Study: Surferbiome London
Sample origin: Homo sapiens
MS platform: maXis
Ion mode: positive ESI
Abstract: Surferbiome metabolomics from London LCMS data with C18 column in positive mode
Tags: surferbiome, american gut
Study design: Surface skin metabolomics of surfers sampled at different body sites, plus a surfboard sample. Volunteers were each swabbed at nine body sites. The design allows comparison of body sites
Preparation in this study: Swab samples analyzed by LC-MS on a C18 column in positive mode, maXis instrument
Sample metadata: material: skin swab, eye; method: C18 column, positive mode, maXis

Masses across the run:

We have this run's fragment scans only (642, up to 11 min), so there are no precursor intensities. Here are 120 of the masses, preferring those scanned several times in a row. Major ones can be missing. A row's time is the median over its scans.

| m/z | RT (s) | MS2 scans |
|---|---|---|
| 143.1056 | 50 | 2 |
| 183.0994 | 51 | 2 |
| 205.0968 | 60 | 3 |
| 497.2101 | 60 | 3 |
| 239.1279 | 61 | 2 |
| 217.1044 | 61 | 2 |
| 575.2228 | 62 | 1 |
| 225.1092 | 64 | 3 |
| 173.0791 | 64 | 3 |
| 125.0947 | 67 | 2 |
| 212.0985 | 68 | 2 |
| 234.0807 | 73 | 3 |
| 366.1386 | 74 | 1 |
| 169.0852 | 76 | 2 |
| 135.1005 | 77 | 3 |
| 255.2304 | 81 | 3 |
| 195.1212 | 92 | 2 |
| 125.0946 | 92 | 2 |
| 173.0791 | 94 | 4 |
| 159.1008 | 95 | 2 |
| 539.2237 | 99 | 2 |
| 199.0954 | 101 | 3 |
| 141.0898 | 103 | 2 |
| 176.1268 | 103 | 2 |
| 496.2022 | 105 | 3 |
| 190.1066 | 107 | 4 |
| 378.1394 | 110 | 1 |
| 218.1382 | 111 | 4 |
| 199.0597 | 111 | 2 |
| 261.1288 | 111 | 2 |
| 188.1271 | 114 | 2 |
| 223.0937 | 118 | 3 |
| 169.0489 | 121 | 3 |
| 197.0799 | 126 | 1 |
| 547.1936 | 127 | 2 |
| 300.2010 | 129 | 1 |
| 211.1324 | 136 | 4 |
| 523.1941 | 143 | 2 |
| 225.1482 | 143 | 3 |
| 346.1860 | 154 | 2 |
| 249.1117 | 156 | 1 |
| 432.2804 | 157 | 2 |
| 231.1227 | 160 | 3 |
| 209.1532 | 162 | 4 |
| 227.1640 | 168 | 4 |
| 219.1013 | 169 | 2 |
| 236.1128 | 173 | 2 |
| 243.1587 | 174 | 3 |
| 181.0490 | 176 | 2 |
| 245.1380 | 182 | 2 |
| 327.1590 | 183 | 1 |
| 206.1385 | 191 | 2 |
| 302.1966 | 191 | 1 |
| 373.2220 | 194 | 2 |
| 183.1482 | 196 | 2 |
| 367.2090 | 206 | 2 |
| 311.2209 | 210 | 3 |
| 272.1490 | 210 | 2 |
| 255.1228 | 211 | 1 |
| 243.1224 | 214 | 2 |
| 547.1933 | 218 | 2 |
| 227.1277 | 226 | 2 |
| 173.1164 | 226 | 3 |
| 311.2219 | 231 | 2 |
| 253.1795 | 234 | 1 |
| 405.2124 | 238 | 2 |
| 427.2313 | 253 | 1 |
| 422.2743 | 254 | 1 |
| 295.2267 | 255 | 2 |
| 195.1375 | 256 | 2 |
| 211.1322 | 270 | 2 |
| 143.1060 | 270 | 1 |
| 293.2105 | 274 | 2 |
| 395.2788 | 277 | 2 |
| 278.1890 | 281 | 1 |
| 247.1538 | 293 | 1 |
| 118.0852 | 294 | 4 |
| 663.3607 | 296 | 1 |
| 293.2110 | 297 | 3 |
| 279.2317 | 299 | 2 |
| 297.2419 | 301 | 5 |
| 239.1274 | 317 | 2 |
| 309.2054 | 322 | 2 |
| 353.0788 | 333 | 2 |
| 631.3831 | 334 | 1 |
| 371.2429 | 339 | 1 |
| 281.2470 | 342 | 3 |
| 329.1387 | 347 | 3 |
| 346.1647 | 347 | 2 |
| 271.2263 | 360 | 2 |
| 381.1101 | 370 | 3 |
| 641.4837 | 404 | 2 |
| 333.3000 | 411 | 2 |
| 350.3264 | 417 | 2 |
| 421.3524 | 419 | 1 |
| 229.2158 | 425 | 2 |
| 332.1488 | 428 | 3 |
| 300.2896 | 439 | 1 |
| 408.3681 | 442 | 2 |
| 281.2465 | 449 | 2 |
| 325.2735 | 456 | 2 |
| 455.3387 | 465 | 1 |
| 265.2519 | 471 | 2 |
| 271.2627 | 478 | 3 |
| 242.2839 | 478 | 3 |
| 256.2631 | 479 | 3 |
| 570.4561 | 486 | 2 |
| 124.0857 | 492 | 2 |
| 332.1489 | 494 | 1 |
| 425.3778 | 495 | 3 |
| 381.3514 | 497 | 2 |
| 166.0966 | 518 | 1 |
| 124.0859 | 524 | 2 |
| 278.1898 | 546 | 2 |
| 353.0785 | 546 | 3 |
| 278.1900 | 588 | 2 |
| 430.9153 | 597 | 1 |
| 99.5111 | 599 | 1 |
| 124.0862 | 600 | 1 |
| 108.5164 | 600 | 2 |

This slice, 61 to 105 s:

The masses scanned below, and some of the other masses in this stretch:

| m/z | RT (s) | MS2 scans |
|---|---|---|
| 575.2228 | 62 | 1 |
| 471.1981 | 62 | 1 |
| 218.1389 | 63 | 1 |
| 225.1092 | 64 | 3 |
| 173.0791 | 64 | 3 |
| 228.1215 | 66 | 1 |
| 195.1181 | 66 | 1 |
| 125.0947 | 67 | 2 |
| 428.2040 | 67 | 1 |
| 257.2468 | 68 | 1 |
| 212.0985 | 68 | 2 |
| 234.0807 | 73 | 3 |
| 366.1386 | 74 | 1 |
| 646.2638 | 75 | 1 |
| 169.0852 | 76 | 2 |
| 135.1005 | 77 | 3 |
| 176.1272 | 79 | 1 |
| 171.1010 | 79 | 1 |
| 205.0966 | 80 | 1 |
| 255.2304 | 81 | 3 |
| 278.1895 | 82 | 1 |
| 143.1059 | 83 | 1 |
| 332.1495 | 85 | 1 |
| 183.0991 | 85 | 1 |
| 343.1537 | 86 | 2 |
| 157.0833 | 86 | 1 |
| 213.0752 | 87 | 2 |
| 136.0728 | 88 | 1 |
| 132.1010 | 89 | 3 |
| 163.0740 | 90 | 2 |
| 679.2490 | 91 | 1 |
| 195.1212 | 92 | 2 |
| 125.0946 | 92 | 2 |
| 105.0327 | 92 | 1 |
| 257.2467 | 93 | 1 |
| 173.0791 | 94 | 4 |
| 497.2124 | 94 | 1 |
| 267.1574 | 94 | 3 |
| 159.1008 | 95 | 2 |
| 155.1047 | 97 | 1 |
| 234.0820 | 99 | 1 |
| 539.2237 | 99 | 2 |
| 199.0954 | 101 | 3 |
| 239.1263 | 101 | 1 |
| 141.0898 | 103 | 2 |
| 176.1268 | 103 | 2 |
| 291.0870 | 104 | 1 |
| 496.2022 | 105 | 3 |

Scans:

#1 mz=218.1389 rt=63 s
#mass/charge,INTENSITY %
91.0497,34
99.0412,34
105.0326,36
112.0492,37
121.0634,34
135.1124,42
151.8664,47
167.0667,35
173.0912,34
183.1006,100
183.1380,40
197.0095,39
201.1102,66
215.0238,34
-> Ion formula C10H20NO4+; adduct and structure open. Much of the strong signal is not assigned to this ion.

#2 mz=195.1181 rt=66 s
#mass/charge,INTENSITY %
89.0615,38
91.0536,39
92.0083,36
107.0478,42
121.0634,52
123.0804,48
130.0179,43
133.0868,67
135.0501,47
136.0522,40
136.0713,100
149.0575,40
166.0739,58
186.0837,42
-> Small ions: 91.0536 C7H7+. Possible markers: 91.0536 (benzyl or tropylium).

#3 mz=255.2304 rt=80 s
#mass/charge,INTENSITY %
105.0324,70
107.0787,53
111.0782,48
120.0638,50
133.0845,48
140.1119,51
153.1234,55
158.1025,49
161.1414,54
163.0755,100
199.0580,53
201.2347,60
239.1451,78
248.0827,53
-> Tentative composition C16H31O2+. A better scan would help confirm this. Much of the strong signal is not assigned to this ion.

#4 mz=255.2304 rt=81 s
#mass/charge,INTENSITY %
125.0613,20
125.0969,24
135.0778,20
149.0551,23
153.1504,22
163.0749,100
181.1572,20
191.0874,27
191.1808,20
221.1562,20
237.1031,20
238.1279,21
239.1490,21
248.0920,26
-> Tentative composition C16H31O2+. A better scan would help confirm this. Much of the strong signal is not assigned to this ion.

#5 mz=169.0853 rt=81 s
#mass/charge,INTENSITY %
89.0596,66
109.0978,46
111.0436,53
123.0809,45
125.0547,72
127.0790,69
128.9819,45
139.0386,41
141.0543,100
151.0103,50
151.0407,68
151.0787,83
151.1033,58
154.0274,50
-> Ion formula C9H13O3+; adduct and structure open. A better scan would help confirm this.

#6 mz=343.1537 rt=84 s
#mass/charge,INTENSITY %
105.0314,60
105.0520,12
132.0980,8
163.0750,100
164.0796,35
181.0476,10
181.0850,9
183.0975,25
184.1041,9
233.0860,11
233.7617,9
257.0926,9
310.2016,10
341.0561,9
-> [M+H]+ of C20H22O5; probably Di(propylene glycol) dibenzoate, CC(COCC(C)OC(=O)c1ccccc1)OC(=O)c1ccccc1 or a near isomer. Much of the strong signal is not assigned to this ion.

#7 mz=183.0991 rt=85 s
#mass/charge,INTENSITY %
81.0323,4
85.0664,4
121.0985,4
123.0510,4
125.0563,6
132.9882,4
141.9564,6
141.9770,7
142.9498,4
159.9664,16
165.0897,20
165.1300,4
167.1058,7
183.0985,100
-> Tentative composition C6H11N6O+. A better scan would help confirm this.

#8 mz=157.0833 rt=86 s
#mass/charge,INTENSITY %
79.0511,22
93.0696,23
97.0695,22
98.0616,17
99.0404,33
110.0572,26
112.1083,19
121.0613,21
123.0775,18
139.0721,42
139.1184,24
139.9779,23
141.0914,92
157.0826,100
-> Tentative composition C6H14NaO3+. A better scan would help confirm this. Much of the strong signal is not assigned to this ion.

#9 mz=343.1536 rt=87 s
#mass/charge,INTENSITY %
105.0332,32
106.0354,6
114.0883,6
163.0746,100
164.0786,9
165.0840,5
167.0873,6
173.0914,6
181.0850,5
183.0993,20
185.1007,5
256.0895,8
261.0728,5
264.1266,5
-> [M+H]+ of C20H22O5; best candidate, uncertain: Di(propylene glycol) dibenzoate, CC(COCC(C)OC(=O)c1ccccc1)OC(=O)c1ccccc1. (p = 0.63). Likely class: Benzene and substituted derivatives.
Possible structures for C20H22O5 [M+H]+ (probability): Di(propylene glycol) dibenzoate, CC(COCC(C)OC(=O)c1ccccc1)OC(=O)c1ccccc1, p=63%; 2-(2-benzoyloxypropoxy)propyl benzoate, CC(COC(=O)c1ccccc1)OCC(C)OC(=O)c1ccccc1, p=8%; 3-(3-benzoyloxypropoxy)propyl benzoate, O=C(OCCCOCCCOC(=O)c1ccccc1)c1ccccc1, p=6%; other, p=23%
Peak assignments: 181.0850 = C10H13O3+; 163.0746 = C10H11O2+; 105.0332 = C7H5O+

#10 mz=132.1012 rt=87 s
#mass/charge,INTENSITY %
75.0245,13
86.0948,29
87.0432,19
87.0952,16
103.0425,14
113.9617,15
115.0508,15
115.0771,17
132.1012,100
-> Tentative composition C6H14NO2+. A better scan would help confirm this.

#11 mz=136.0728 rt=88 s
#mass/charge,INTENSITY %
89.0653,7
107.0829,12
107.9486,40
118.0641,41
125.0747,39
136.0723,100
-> Tentative composition C6H11NNaO+. This ion alone may not settle the call.

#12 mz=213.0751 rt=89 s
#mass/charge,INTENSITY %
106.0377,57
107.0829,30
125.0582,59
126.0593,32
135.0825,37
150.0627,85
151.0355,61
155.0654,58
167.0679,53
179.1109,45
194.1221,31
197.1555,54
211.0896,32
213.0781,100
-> Precursor loses CH2O2 to 167.0679.

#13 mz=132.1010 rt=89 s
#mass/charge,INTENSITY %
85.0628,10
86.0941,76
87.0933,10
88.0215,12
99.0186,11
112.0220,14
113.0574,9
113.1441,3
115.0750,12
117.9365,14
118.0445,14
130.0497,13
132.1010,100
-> Precursor loses CH2O2 to 86.0941.

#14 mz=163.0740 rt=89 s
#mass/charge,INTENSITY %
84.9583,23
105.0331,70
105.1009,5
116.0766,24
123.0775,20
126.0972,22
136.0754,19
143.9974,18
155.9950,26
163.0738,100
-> No confident match or formula.

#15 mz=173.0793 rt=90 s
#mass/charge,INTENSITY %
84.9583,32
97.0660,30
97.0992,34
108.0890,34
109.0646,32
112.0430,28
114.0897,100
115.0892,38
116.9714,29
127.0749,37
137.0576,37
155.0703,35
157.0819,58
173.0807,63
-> Precursor loses 2 H2O to 137.0576. Small ions: 155.0703 C8H11O3+, 109.0646 C7H9O+.

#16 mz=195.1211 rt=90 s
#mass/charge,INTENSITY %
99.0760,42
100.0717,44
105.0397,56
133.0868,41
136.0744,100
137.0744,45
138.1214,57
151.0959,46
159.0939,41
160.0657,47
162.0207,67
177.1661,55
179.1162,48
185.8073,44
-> Unknown.

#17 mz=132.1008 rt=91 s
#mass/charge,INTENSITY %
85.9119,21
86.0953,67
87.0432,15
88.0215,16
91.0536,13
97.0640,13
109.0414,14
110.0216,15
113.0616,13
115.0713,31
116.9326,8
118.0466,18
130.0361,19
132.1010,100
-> Precursor loses H2O + NH3 to 97.0640, C2H7N to 87.0432, CH2O2 to 86.0953. Small ions: 87.0432 C4H7O2+, 86.0953 C5H12N+. Possible markers: 86.0953 (leucine or isoleucine immonium).

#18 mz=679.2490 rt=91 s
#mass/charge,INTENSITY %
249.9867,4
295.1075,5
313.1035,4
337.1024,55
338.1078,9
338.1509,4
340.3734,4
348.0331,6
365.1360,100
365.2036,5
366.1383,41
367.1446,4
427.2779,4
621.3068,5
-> Unassigned.

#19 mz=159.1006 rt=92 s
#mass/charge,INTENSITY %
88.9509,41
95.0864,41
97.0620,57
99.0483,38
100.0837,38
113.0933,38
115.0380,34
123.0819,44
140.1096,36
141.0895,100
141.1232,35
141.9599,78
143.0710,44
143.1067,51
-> Tentative composition C8H15O3+. A better scan would help confirm this. Much of the strong signal is not assigned to this ion.

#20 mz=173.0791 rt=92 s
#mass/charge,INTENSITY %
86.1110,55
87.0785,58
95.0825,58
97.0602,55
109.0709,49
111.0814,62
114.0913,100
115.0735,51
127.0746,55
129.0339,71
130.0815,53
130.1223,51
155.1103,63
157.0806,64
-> Precursor loses C3H2O3 to 87.0785.

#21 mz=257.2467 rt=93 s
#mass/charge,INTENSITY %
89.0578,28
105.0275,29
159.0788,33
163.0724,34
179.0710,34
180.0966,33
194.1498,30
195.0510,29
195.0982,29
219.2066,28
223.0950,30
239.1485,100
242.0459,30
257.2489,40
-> Tentative composition C16H33O2+. A better scan would help confirm this. Much of the strong signal is not assigned to this ion.

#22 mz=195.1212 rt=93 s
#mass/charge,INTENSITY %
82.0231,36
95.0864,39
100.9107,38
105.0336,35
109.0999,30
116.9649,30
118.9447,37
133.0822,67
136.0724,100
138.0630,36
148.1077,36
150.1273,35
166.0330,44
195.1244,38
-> Unknown.

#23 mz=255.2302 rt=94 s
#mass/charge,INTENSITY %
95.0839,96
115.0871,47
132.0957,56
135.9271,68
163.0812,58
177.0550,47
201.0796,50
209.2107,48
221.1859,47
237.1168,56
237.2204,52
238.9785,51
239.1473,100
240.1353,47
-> Not annotated.

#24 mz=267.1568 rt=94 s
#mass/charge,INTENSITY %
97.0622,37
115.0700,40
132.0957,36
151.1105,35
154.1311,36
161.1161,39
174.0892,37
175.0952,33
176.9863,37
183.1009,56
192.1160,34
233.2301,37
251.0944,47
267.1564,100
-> Tentative composition C13H24NaO4+.

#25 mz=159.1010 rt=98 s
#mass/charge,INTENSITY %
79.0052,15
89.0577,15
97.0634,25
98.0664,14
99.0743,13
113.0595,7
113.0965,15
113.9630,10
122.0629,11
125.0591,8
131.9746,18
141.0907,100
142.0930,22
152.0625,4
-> Likely formula C8H14O3 ([M+H]+, ion C8H15O3+). A better scan would help confirm this. (p = 0.80).
Peak assignments: 141.0907 = C8H13O2+ loss of H2O; 125.0591 = C7H9O2+; 113.0965 = C7H13O+ loss of CH2O2; 113.0595 = C6H9O2+ loss of C2H6O; 97.0634 = C6H9O+ loss of C2H6O2

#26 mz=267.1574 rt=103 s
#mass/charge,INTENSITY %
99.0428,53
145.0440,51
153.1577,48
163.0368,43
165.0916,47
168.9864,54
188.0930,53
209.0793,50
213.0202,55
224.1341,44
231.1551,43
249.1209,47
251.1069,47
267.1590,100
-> Tentative composition C15H23O4+. A better scan would help confirm this. Much of the strong signal is not assigned to this ion.

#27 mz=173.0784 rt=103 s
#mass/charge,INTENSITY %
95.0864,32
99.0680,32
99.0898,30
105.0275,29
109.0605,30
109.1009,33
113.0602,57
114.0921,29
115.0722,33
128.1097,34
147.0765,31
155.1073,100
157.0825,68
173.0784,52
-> Tentative composition C6H14NaO4+. The call may need more than this one scan. Much of the strong signal is not assigned to this ion.

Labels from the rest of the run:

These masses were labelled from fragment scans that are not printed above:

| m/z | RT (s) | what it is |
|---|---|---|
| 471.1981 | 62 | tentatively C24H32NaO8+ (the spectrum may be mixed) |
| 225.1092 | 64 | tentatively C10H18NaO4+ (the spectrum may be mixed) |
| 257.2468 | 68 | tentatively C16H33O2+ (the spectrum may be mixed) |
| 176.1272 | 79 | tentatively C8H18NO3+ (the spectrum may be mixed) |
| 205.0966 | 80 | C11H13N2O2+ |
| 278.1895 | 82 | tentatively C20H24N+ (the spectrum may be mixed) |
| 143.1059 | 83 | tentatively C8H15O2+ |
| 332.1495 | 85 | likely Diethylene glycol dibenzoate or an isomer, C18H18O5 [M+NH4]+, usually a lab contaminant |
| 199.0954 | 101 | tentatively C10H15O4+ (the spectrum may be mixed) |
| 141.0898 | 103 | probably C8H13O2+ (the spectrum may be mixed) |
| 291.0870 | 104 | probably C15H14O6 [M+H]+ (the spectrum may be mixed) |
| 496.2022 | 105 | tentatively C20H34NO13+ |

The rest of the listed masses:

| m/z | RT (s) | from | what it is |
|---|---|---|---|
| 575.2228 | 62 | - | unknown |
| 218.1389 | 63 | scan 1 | probably C10H20NO4+ (the spectrum may be mixed) |
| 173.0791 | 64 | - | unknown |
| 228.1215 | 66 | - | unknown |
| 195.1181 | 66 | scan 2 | unknown |
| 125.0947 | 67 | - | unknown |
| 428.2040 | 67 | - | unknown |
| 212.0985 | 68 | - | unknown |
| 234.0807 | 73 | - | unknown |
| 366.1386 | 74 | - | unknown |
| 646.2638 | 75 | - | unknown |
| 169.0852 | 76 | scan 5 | probably C9H13O3+ |
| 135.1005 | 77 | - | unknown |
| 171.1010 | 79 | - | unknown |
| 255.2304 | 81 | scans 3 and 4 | tentatively C16H31O2+ (the spectrum may be mixed) |
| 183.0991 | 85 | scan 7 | tentatively C6H11N6O+ |
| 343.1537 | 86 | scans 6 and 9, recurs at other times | likely Di(propylene glycol) dibenzoate or an isomer, C20H22O5 [M+H]+ (the spectrum may be mixed), usually a lab contaminant (perhaps background, or a peak's tail) |
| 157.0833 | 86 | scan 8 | tentatively C6H14NaO3+ (the spectrum may be mixed) |
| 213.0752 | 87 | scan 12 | unknown |
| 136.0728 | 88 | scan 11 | tentatively C6H11NNaO+ |
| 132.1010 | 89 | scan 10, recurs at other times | tentatively C6H14NO2+ (perhaps background, or a peak's tail) |
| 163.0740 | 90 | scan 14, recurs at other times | unknown (perhaps background, or a peak's tail) |
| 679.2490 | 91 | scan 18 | unknown |
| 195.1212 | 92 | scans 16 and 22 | unknown |
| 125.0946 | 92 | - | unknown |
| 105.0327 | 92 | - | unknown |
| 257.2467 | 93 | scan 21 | tentatively C16H33O2+ (the spectrum may be mixed) |
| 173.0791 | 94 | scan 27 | tentatively C6H14NaO4+ (the spectrum may be mixed) |
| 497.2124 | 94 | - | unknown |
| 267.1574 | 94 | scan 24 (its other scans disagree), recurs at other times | tentatively C13H24NaO4+ (perhaps background, or a peak's tail) |
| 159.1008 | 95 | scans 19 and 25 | probably C8H14O3 [M+H]+ |
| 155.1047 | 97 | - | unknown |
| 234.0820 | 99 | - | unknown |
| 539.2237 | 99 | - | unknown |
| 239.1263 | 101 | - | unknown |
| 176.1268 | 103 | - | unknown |